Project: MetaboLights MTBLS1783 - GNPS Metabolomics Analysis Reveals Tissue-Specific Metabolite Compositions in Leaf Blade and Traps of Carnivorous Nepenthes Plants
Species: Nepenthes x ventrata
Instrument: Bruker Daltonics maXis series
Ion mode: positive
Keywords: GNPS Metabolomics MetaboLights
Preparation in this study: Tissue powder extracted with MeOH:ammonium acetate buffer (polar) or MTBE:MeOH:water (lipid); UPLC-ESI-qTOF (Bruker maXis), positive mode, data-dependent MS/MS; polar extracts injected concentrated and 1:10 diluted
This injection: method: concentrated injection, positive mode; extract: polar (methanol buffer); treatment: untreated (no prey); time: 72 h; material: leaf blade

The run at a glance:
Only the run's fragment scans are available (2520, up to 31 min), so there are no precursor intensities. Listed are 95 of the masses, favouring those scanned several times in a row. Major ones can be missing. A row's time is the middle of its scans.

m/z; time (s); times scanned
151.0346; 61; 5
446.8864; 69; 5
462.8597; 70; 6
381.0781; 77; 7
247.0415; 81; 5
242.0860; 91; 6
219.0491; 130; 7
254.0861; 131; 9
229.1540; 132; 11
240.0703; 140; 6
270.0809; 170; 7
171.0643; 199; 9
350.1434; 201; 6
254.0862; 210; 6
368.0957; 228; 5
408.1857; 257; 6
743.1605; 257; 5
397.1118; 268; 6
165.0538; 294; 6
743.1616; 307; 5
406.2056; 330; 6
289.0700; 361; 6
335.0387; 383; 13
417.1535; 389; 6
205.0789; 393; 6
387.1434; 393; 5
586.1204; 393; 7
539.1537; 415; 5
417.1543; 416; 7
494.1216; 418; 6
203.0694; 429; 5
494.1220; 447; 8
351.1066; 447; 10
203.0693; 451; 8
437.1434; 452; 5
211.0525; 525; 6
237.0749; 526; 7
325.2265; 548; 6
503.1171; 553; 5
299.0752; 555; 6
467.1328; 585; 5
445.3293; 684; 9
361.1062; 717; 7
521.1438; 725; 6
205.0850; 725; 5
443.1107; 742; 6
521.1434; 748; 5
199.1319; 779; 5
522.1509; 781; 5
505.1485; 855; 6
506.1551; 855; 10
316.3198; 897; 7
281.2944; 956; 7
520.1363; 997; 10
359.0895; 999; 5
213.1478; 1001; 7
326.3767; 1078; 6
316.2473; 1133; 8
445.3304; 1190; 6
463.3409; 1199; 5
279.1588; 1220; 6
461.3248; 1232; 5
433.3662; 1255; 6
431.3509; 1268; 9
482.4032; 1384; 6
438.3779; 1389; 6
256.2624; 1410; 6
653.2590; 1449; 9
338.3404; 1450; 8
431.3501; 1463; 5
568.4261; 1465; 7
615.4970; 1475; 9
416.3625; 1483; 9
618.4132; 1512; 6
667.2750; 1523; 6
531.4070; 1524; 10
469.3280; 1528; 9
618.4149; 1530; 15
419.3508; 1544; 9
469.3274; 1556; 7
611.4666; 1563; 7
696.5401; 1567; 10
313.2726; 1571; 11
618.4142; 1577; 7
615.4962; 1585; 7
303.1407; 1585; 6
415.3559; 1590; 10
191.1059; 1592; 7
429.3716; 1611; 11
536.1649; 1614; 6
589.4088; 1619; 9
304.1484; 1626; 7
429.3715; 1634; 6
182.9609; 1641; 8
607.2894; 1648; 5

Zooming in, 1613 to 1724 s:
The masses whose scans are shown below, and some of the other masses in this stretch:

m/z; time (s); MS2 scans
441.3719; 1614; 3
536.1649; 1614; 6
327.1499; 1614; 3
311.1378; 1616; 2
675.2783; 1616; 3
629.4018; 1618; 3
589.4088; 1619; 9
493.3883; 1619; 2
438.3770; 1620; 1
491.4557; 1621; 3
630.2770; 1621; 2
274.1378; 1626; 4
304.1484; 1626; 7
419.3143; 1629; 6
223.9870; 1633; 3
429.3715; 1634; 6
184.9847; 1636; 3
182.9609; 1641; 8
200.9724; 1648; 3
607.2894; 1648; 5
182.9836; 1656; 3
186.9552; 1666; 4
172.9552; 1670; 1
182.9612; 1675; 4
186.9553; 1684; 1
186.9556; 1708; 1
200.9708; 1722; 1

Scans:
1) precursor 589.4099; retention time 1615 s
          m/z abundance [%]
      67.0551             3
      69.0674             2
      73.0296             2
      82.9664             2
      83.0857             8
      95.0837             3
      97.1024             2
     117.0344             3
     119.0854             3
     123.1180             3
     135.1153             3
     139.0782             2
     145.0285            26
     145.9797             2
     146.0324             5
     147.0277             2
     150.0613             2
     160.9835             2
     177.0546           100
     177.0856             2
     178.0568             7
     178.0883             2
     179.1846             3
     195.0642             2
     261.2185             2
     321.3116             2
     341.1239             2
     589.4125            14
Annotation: Ion formula probably C35H57O7+. Confidence 0.80.
Peak assignments:
  83.0857 = C6H11+
  145.0285 = C9H5O2+
  177.0546 = C10H9O3+
  589.4125 = C35H57O7+ (precursor)

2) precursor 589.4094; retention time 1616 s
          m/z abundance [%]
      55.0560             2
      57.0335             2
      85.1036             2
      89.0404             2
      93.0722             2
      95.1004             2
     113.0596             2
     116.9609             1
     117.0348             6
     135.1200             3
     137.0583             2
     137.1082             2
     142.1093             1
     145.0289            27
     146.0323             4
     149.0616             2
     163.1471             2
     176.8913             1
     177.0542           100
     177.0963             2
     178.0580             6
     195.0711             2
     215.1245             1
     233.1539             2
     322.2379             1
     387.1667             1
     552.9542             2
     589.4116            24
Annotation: Ion formula probably C35H57O7+. Confidence 0.80.
Peak assignments:
  145.0289 = C9H5O2+
  177.0542 = C10H9O3+
  589.4116 = C35H57O7+ (precursor)

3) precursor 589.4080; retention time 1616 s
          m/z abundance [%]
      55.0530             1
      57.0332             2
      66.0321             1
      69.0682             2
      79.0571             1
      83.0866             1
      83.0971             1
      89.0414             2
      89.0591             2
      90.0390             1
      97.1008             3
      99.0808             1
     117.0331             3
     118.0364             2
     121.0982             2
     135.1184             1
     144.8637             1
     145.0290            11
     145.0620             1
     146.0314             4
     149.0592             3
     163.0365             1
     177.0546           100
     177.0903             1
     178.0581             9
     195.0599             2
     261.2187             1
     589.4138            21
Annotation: Ion formula probably C35H57O7+. Confidence 0.80.
Peak assignments:
  145.0290 = C9H5O2+
  177.0546 = C10H9O3+
  589.4138 = C35H57O7+ (precursor)

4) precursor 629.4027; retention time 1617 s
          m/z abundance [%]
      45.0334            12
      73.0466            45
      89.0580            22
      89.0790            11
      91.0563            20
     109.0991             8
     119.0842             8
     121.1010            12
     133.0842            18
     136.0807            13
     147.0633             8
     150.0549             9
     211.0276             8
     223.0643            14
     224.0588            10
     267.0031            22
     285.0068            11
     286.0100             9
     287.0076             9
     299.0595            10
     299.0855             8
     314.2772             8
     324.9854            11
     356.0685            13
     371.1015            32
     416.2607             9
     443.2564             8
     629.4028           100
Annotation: Fragments with one fitting formula: 121.1010 C9H13+, 45.0334 C2H5O+. Formula: undetermined. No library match.

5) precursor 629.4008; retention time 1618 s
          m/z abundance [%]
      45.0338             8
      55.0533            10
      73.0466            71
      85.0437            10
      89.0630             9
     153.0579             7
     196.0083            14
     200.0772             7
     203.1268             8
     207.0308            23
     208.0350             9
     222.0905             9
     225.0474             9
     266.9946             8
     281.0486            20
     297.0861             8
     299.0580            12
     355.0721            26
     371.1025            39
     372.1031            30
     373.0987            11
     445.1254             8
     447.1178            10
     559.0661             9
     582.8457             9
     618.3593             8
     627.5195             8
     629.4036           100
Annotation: Fragments with one fitting formula: 55.0533 C4H7+, 45.0338 C2H5O+. Formula: undetermined. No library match.

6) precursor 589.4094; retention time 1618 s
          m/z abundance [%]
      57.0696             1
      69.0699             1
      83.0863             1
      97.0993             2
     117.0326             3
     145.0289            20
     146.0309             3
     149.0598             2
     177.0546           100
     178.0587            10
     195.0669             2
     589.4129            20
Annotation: Ion formula probably C35H57O7+. Confidence 0.80.
Peak assignments:
  145.0289 = C9H5O2+
  177.0546 = C10H9O3+
  589.4129 = C35H57O7+ (precursor)

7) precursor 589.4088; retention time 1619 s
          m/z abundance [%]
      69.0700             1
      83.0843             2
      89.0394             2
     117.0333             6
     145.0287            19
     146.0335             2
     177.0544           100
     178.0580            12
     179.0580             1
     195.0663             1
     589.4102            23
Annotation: Ion formula probably C35H57O7+. Confidence 0.80.
Peak assignments:
  117.0333 = C8H5O+
  145.0287 = C9H5O2+
  177.0544 = C10H9O3+
  589.4102 = C35H57O7+ (precursor)

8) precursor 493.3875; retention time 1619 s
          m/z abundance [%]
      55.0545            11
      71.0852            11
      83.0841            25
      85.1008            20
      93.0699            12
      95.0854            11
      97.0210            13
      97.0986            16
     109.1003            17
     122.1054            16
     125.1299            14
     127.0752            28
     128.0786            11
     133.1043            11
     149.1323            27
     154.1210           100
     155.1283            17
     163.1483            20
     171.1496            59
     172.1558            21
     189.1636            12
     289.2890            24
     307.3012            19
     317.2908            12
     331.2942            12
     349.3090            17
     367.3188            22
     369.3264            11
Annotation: Fragments with one fitting formula: 171.1496 C9H19N2O+, 163.1483 C12H19+, 149.1323 C11H17+, 95.0854 C7H11+, 93.0699 C7H9+, 85.1008 C6H13+, 83.0841 C6H11+, 71.0852 C5H11+, 55.0545 C4H7+. Formula: undetermined. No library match.

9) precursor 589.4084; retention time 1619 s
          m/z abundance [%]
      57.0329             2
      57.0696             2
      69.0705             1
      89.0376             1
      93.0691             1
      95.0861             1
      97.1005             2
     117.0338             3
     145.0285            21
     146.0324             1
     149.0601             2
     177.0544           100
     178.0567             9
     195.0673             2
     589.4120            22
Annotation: Ion formula probably C35H57O7+. Confidence 0.80.
Peak assignments:
  145.0285 = C9H5O2+
  177.0544 = C10H9O3+
  589.4120 = C35H57O7+ (precursor)

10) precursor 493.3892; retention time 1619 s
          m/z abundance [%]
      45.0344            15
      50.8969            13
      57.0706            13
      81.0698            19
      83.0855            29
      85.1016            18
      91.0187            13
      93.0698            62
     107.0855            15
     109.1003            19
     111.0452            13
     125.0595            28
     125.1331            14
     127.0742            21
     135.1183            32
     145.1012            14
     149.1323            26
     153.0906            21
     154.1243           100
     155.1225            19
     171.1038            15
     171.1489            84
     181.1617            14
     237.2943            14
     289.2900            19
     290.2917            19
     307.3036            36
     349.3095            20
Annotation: Fragments with one fitting formula: 149.1323 C11H17+, 145.1012 C11H13+, 125.1331 C9H17+, 107.0855 C8H11+, 93.0698 C7H9+, 85.1016 C6H13+, 83.0855 C6H11+, 81.0698 C6H9+, 57.0706 C4H9+, 45.0344 C2H5O+. Formula: undetermined. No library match.

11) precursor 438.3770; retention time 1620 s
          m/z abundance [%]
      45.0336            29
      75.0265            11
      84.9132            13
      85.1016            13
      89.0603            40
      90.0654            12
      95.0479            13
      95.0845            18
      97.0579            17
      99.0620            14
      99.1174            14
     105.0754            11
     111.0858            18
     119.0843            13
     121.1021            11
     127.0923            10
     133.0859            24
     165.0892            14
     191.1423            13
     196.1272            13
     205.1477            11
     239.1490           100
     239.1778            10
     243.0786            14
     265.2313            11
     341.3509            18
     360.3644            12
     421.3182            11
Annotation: Ion formula probably C23H52NO6+. A better scan would help confirm this. Confidence 0.73.
Candidates for C23H48O6 [M+NH4]+, with the chance of each:
  2-[2-[2-[2-(2-tridecoxyethoxy)ethoxy]ethoxy]ethoxy]ethanol, CCCCCCCCCCCCCOCCOCCOCCOCCOCCO, p=0.24
  CCCCCCCCCC(CCC)OCCOCCOCCOCCOCCO, p=0.04
  not listed, p=0.72
Peak assignments:
  45.0336 = C2H5O+
  85.1016 = C6H13+
  95.0479 = C6H7O+
  95.0845 = C7H11+
  99.1174 = C7H15+
  119.0843 = C9H11+
  121.1021 = C9H13+
  165.0892 = C10H13O2+
  191.1423 = C13H19O+
  239.1490 = C10H23O6+

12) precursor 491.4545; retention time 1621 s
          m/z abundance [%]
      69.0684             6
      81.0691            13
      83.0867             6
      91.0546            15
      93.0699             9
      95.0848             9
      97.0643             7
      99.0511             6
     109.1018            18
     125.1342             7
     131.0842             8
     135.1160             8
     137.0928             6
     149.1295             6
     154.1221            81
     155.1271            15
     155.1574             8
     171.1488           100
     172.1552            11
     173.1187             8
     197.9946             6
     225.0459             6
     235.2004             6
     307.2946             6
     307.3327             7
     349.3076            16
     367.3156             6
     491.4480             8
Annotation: Fragments with one fitting formula: 135.1160 C10H15+, 109.1018 C8H13+, 93.0699 C7H9+, 91.0546 C7H7+. Commonly read as 91.0546 (benzyl or tropylium), though other structures fit. Candidate ion formulas, none certain: C31H59N2O2+ 0.43. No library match.

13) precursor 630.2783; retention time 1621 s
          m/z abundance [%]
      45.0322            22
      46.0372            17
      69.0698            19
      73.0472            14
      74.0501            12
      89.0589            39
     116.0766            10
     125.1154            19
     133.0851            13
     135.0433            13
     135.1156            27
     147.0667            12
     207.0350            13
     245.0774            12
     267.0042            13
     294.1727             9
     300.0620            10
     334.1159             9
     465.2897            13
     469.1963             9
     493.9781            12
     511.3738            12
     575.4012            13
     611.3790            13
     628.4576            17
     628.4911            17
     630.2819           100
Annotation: Fragments with one fitting formula: 89.0589 C4H9O2+, 69.0698 C5H9+, 45.0322 C2H5O+. Commonly read as 89.0589 (polyethylene glycol unit), though other structures fit. Formula: undetermined. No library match.

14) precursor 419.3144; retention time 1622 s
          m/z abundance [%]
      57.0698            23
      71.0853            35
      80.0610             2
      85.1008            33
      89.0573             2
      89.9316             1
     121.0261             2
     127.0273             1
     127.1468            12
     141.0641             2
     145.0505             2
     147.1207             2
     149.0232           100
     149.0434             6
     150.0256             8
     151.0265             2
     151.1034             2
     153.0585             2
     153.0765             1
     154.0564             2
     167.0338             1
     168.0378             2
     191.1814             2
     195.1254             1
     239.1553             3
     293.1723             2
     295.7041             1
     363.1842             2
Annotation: Fragments with one fitting formula: 127.1468 C9H19+, 85.1008 C6H13+, 71.0853 C5H11+, 57.0698 C4H9+. Formula: undetermined. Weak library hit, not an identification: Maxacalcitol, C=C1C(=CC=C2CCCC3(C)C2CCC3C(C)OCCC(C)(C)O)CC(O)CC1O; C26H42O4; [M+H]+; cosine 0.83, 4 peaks.

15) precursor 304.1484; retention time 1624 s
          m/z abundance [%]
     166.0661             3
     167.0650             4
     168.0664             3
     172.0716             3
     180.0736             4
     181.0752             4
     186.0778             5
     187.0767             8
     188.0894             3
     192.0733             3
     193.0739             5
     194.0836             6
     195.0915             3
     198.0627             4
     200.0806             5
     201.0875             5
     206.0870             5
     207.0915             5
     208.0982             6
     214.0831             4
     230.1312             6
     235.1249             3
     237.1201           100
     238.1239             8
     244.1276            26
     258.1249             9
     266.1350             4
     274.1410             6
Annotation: Mass differences fit C2H4O2 to 244.1276. Candidate ion formulas, none certain: C12H22N3O6+ 0.08. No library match.

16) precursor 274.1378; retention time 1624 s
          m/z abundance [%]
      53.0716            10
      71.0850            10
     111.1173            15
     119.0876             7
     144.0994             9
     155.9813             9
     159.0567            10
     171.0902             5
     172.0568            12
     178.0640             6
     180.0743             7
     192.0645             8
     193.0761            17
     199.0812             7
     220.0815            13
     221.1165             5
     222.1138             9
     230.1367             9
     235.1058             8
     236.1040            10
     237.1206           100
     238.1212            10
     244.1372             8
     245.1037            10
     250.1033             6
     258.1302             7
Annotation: Fragments with one fitting formula: 71.0850 C5H11+. Formula: undetermined. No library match.

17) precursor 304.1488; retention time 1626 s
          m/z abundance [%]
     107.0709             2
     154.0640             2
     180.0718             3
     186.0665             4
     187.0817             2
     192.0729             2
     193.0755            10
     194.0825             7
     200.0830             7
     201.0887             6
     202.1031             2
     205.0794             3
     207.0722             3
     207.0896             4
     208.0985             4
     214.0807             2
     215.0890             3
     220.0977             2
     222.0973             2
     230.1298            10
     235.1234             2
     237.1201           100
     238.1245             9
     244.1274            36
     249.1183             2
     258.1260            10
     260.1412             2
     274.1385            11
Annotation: Mass differences fit CH2O to 274.1385, C2H4O2 to 244.1274. Candidate ion formulas, none certain: C12H22N3O6+ 0.08. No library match.

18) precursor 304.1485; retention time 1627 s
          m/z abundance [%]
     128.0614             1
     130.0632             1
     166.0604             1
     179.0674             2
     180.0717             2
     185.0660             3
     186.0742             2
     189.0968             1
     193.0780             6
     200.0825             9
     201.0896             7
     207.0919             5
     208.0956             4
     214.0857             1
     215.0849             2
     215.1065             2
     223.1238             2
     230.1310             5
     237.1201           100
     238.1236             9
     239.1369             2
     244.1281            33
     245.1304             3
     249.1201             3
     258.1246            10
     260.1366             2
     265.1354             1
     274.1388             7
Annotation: Mass differences fit C2H4O2 to 244.1281. Candidate ion formulas, none certain: C12H22N3O6+ 0.14. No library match.

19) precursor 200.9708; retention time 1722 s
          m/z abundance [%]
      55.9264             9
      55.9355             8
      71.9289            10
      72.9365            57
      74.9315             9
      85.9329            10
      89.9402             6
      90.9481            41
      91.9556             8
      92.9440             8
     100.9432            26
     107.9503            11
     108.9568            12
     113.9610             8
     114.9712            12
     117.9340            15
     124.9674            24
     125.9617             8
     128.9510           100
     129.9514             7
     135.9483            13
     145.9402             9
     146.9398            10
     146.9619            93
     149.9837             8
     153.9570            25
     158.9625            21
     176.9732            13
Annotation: Reads as inorganic or metal-containing ion. Confidence 0.80.

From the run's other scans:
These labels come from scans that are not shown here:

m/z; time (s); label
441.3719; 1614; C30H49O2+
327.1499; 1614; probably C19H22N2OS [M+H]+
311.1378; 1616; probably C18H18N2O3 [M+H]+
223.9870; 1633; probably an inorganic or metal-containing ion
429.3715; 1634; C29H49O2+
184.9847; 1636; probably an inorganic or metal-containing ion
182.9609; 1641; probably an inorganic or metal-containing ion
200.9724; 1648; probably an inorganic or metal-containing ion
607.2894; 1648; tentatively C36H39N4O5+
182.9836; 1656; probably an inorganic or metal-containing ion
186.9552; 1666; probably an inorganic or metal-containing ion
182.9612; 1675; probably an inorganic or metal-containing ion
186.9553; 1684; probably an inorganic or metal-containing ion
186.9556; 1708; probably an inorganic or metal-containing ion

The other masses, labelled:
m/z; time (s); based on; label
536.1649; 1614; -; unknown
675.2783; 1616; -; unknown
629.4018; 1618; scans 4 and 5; unknown
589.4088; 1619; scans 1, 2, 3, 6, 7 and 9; tentatively C35H57O7+
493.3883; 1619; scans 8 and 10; unknown
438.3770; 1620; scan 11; tentatively C23H52NO6+
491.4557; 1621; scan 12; unknown
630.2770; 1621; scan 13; unknown
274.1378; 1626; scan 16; unknown
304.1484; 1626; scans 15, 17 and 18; unknown
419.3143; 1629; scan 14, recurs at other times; unknown (perhaps background, or a peak's tail)
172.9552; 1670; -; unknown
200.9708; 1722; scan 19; probably an inorganic or metal-containing ion